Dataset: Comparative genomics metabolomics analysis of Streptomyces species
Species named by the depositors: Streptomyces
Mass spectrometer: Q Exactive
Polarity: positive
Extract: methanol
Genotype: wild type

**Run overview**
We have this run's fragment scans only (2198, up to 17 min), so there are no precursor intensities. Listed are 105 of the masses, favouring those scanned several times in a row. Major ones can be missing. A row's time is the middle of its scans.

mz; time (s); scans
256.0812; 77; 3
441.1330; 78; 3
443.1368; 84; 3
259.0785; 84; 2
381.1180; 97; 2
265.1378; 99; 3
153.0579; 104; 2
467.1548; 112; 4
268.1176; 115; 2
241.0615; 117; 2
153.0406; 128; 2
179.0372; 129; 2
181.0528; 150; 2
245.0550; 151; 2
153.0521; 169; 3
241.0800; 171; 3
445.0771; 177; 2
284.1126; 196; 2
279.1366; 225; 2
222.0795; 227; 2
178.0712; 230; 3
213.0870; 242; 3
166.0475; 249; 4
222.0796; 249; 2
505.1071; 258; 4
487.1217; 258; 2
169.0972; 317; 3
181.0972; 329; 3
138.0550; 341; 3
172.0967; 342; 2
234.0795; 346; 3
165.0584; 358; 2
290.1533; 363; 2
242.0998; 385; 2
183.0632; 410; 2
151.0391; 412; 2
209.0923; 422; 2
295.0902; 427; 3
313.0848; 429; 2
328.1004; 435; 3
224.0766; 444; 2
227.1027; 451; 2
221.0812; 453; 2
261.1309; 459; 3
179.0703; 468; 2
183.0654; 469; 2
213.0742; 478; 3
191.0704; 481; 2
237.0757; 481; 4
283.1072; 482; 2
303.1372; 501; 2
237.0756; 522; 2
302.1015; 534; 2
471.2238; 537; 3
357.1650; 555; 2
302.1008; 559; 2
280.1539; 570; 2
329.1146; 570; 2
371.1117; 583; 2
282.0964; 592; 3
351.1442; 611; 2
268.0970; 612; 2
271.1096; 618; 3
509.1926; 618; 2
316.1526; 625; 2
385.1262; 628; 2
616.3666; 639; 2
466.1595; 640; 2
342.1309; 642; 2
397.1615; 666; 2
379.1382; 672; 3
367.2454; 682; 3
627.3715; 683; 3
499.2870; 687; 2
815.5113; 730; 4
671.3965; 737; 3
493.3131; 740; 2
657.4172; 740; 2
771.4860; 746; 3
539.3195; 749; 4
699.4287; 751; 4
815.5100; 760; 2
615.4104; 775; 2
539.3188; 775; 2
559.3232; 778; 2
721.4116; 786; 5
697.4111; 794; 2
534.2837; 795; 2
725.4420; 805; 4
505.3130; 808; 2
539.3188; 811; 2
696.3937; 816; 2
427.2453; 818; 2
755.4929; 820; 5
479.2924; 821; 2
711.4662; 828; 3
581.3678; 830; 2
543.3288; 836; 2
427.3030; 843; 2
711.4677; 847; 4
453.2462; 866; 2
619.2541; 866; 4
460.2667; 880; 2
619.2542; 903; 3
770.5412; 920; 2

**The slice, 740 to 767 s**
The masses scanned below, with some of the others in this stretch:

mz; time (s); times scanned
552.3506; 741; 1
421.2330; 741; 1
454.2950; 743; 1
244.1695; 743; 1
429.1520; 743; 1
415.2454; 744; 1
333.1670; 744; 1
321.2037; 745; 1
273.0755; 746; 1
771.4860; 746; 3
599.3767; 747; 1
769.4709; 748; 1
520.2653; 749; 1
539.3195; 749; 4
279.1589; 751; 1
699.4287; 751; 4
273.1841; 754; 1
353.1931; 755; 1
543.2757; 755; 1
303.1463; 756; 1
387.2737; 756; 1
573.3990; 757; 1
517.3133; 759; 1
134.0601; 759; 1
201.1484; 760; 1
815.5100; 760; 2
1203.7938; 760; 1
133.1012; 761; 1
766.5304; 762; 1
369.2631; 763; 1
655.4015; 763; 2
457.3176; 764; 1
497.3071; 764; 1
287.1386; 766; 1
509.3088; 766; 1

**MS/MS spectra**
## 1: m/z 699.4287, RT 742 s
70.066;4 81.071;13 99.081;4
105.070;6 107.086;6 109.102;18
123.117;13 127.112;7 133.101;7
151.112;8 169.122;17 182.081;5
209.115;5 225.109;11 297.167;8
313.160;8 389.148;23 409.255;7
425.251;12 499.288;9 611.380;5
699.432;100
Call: Low-mass fragments fit 151.112 C10H15O+, 133.101 C10H13+, 127.112 C8H15O+, 123.117 C9H15+, 109.102 C8H13+, 107.086 C8H11+, 105.070 C8H9+, 99.081 C6H11O+, 81.071 C6H9+, 70.066 C4H8N+.

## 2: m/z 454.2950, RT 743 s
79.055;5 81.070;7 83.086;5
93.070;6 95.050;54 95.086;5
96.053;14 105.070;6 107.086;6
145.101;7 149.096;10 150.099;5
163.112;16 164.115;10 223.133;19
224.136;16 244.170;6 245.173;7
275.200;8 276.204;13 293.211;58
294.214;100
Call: Low-mass fragments fit 149.096 C10H13O+, 145.101 C11H13+, 107.086 C8H11+, 105.070 C8H9+, 95.050 C6H7O+, 93.070 C7H9+, 83.086 C6H11+, 81.070 C6H9+, 79.055 C6H7+.

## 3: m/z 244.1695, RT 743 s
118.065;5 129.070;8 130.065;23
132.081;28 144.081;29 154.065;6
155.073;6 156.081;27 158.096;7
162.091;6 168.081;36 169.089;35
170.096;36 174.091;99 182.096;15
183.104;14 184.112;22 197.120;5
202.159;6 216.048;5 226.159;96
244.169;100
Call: Ion C16H22NO+, likely [M+H]+ of C16H21NO; structure open.
Peak assignments:
  244.169 precursor
  226.159 C16H20N+
  202.159 C14H20N+
  184.112 C13H14N+
  183.104 C13H13N+•
  182.096 C13H12N+
  174.091 C11H12NO+
  170.096 C12H12N+
  169.089 C12H11N+•
  162.091 C10H12NO+
  158.096 C11H12N+
  156.081 C11H10N+
  144.081 C10H10N+
  132.081 C9H10N+
  130.065 C9H8N+
  129.070 C10H9+
  118.065 C8H8N+

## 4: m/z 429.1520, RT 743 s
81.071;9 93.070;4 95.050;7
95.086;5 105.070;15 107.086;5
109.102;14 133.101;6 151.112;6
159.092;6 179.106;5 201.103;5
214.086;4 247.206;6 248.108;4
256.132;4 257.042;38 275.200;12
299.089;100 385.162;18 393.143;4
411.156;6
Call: Ion formula probably C21H26NaO8+.
Peak assignments:
  385.162 C20H26NaO6+
  299.089 C15H16NaO5+
  257.042 C12H10NaO5+
  179.106 C11H15O2+
  151.112 C10H15O+
  133.101 C10H13+
  109.102 C8H13+
  107.086 C8H11+
  105.070 C8H9+
  95.086 C7H11+
  95.050 C6H7O+
  93.070 C7H9+
  81.071 C6H9+

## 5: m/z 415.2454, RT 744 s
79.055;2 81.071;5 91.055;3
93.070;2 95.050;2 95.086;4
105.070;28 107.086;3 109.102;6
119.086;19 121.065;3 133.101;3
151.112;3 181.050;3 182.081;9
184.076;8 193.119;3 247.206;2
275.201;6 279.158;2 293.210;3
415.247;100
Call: Ion formula probably C23H36NaO5+.
Peak assignments:
  415.247 precursor
  293.210 C16H30NaO3+
  279.158 C14H24NaO4+
  275.201 C18H27O2+
  247.206 C17H27O+
  193.119 C10H18NaO2+
  181.050 C9H9O4+
  151.112 C10H15O+
  133.101 C10H13+
  121.065 C8H9O+
  119.086 C9H11+
  109.102 C8H13+
  107.086 C8H11+
  105.070 C8H9+
  95.086 C7H11+
  95.050 C6H7O+
  93.070 C7H9+
  91.055 C7H7+
  81.071 C6H9+
  79.055 C6H7+

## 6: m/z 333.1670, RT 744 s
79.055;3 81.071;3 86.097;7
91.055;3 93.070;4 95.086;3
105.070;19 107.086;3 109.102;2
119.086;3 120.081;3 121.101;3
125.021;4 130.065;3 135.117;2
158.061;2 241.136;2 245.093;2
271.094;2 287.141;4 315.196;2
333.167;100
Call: Low-mass fragments fit 135.117 C10H15+, 130.065 C9H8N+, 121.101 C9H13+, 120.081 C8H10N+, 119.086 C9H11+, 109.102 C8H13+, 107.086 C8H11+, 105.070 C8H9+, 95.086 C7H11+, 93.070 C7H9+, 91.055 C7H7+, 86.097 C5H12N+, 81.071 C6H9+, 79.055 C6H7+.

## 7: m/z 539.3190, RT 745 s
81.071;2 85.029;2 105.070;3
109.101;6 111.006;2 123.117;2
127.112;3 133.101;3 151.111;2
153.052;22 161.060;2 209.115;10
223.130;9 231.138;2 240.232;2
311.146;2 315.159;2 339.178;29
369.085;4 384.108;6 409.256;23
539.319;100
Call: Ion C27H48NaO9+, likely [M+Na]+ of C27H48O9; structure open.
Peak assignments:
  539.319 precursor
  409.256 C21H38NaO6+
  339.178 C16H28NaO6+
  231.138 C15H19O2+
  223.130 C11H20NaO3+
  209.115 C10H18NaO3+
  161.060 C10H9O2+
  153.052 C6H10NaO3+
  151.111 C10H15O+
  133.101 C10H13+
  127.112 C8H15O+
  123.117 C9H15+
  111.006 C3H4NaO3+
  109.101 C8H13+
  105.070 C8H9+
  85.029 C4H5O2+
  81.071 C6H9+

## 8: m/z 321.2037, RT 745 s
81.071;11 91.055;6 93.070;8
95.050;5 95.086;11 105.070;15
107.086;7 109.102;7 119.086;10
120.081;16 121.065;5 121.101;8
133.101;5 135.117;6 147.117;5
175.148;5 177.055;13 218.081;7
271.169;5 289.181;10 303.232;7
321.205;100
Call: Low-mass fragments fit 135.117 C10H15+, 121.101 C9H13+, 121.065 C8H9O+, 120.081 C8H10N+, 119.086 C9H11+, 109.102 C8H13+, 107.086 C8H11+, 105.070 C8H9+, 95.086 C7H11+, 95.050 C6H7O+, 93.070 C7H9+, 91.055 C7H7+, 81.071 C6H9+.

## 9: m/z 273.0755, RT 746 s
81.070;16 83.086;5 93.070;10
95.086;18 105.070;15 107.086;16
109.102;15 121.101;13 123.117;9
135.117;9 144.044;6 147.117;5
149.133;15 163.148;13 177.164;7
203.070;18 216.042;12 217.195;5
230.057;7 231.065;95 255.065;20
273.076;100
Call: Ion formula C15H13O5+; adduct and structure open.
Peak assignments:
  273.076 precursor
  255.065 C15H11O4+
  231.065 C13H11O4+
  216.042 C12H8O4+•
  203.070 C12H11O3+
  105.070 C8H9+
  93.070 C7H9+

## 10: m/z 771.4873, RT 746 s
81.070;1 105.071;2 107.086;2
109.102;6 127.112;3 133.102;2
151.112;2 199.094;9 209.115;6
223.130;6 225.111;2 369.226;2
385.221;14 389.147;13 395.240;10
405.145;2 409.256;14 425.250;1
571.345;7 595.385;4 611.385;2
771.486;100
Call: Low-mass fragments fit 151.112 C10H15O+, 133.102 C10H13+, 127.112 C8H15O+, 109.102 C8H13+, 107.086 C8H11+, 81.070 C6H9+.

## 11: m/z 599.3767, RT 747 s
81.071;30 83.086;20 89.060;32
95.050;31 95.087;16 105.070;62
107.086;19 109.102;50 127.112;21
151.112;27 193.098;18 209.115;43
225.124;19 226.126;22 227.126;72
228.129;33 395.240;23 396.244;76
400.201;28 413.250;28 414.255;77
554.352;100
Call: Low-mass fragments fit 151.112 C10H15O+, 127.112 C8H15O+, 109.102 C8H13+, 107.086 C8H11+, 105.070 C8H9+, 95.050 C6H7O+, 89.060 C4H9O2+, 83.086 C6H11+, 81.071 C6H9+.

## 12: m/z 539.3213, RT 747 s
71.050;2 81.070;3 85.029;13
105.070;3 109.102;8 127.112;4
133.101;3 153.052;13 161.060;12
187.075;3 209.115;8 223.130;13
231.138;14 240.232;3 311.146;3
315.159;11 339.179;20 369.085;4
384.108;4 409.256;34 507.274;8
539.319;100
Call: Ion C27H48NaO9+, likely [M+Na]+ of C27H48O9; structure open.
Peak assignments:
  539.319 precursor
  409.256 C21H38NaO6+
  339.179 C16H28NaO6+
  231.138 C15H19O2+
  223.130 C11H20NaO3+
  209.115 C10H18NaO3+
  187.075 C12H11O2+
  161.060 C10H9O2+
  153.052 C6H10NaO3+
  133.101 C10H13+
  127.112 C8H15O+
  109.102 C8H13+
  105.070 C8H9+
  85.029 C4H5O2+
  81.070 C6H9+
  71.050 C4H7O+

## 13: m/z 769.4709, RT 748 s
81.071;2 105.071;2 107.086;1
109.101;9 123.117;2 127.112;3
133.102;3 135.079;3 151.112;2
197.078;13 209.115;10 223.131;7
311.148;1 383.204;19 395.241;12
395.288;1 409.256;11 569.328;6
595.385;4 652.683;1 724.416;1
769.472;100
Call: Low-mass fragments fit 151.112 C10H15O+, 133.102 C10H13+, 127.112 C8H15O+, 123.117 C9H15+, 109.101 C8H13+, 107.086 C8H11+, 105.071 C8H9+, 81.071 C6H9+.

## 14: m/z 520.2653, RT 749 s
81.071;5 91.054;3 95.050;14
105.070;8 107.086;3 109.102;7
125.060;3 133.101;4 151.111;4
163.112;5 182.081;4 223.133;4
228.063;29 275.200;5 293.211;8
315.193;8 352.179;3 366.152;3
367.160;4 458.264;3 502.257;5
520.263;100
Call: Losses from the precursor: H2O to 502.257. Low-mass fragments fit 163.112 C11H15O+, 133.101 C10H13+, 125.060 C7H9O2+, 109.102 C8H13+, 107.086 C8H11+, 105.070 C8H9+, 95.050 C6H7O+, 91.054 C7H7+, 81.071 C6H9+.

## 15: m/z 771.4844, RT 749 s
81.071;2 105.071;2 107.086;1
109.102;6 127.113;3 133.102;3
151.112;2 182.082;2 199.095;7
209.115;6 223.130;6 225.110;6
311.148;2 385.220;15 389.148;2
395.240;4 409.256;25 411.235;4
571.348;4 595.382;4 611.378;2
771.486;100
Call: Low-mass fragments fit 151.112 C10H15O+, 133.102 C10H13+, 127.113 C8H15O+, 109.102 C8H13+, 107.086 C8H11+, 105.071 C8H9+, 81.071 C6H9+.

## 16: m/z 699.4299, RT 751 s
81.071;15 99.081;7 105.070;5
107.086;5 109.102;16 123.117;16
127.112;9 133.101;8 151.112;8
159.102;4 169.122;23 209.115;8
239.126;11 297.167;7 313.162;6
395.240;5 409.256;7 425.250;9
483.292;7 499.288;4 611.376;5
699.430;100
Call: Ion C35H64NaO12+, likely [M+Na]+ of C35H64O12; structure open.
Peak assignments:
  699.430 precursor
  499.288 C24H44NaO9+
  409.256 C21H38NaO6+
  239.126 C11H20NaO4+
  209.115 C10H18NaO3+
  169.122 C10H17O2+
  159.102 C8H15O3+
  151.112 C10H15O+
  133.101 C10H13+
  127.112 C8H15O+
  123.117 C9H15+
  109.102 C8H13+
  107.086 C8H11+
  105.070 C8H9+
  99.081 C6H11O+
  81.071 C6H9+

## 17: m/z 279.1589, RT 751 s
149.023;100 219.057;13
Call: [M+H]+ of C16H22O4; probably Dibutyl phthalate, CCCCOC(=O)c1ccccc1C(=O)OCCCC or a near isomer. Likely class: Benzene and substituted derivatives.
Peak assignments:
  149.023 C8H5O3+

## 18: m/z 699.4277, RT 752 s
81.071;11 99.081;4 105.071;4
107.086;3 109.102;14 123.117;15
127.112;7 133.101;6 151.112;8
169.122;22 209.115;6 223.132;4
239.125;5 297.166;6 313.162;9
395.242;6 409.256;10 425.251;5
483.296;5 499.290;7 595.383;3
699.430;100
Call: Ion C35H64NaO12+, likely [M+Na]+ of C35H64O12; structure open.
Peak assignments:
  699.430 precursor
  595.383 C31H56NaO9+
  483.296 C26H43O8+
  425.251 C21H38NaO7+
  409.256 C21H38NaO6+
  395.242 C20H36NaO6+
  313.162 C14H26NaO6+
  209.115 C10H18NaO3+
  169.122 C10H17O2+
  151.112 C10H15O+
  133.101 C10H13+
  127.112 C8H15O+
  123.117 C9H15+
  109.102 C8H13+
  107.086 C8H11+
  105.071 C8H9+
  99.081 C6H11O+
  81.071 C6H9+

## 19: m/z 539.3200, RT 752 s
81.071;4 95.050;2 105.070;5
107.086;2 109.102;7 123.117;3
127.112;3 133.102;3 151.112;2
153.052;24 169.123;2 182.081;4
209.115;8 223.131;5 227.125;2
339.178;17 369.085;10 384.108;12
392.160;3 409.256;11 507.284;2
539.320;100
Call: Ion C27H48NaO9+, likely [M+Na]+ of C27H48O9; structure open.
Peak assignments:
  539.320 precursor
  409.256 C21H38NaO6+
  339.178 C16H28NaO6+
  223.131 C11H20NaO3+
  209.115 C10H18NaO3+
  169.123 C10H17O2+
  153.052 C6H10NaO3+
  151.112 C10H15O+
  133.102 C10H13+
  127.112 C8H15O+
  123.117 C9H15+
  109.102 C8H13+
  107.086 C8H11+
  105.070 C8H9+
  95.050 C6H7O+
  81.071 C6H9+

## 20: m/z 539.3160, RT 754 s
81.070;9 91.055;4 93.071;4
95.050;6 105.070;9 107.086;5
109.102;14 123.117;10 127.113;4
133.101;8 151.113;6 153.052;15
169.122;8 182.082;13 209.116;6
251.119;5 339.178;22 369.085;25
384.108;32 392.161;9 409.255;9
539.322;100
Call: Low-mass fragments fit 151.113 C10H15O+, 133.101 C10H13+, 127.113 C8H15O+, 123.117 C9H15+, 109.102 C8H13+, 107.086 C8H11+, 105.070 C8H9+, 95.050 C6H7O+, 93.071 C7H9+, 91.055 C7H7+, 81.070 C6H9+.

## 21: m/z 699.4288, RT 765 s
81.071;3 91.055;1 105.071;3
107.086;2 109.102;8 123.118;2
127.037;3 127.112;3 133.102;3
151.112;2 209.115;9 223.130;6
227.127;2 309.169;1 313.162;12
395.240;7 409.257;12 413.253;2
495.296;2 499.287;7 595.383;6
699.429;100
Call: Ion C35H64NaO12+, likely [M+Na]+ of C35H64O12; structure open.
Peak assignments:
  699.429 precursor
  595.383 C31H56NaO9+
  495.296 C25H44NaO8+
  409.257 C21H38NaO6+
  313.162 C14H26NaO6+
  309.169 C15H26NaO5+
  227.127 C10H20NaO4+
  223.130 C11H20NaO3+
  209.115 C10H18NaO3+
  151.112 C10H15O+
  133.102 C10H13+
  127.112 C8H15O+
  127.037 C4H8NaO3+
  123.118 C9H15+
  109.102 C8H13+
  107.086 C8H11+
  105.071 C8H9+
  91.055 C7H7+
  81.071 C6H9+

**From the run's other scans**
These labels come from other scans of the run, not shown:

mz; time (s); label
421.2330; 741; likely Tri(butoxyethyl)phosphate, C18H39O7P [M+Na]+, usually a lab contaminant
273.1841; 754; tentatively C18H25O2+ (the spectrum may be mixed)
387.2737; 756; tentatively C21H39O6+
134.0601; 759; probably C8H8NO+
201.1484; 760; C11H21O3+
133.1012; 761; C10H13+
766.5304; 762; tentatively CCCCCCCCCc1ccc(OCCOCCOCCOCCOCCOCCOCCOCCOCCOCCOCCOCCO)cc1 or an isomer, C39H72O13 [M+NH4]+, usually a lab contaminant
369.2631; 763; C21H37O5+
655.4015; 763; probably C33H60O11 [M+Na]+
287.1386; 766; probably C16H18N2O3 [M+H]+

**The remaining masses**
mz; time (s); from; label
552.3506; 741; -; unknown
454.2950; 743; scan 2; unknown
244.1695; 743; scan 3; probably C16H21NO [M+H]+
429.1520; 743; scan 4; tentatively C21H26NaO8+
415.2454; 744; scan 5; tentatively C23H36NaO5+
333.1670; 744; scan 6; unknown
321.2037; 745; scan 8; unknown
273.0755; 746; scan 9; C15H13O5+
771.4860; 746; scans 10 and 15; unknown
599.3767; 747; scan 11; unknown
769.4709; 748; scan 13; unknown
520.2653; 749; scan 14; unknown
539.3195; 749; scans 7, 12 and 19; probably C27H48O9 [M+Na]+
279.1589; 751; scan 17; likely Dibutyl phthalate or an isomer, C16H22O4 [M+H]+, usually a lab contaminant
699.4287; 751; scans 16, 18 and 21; probably C35H64O12 [M+Na]+
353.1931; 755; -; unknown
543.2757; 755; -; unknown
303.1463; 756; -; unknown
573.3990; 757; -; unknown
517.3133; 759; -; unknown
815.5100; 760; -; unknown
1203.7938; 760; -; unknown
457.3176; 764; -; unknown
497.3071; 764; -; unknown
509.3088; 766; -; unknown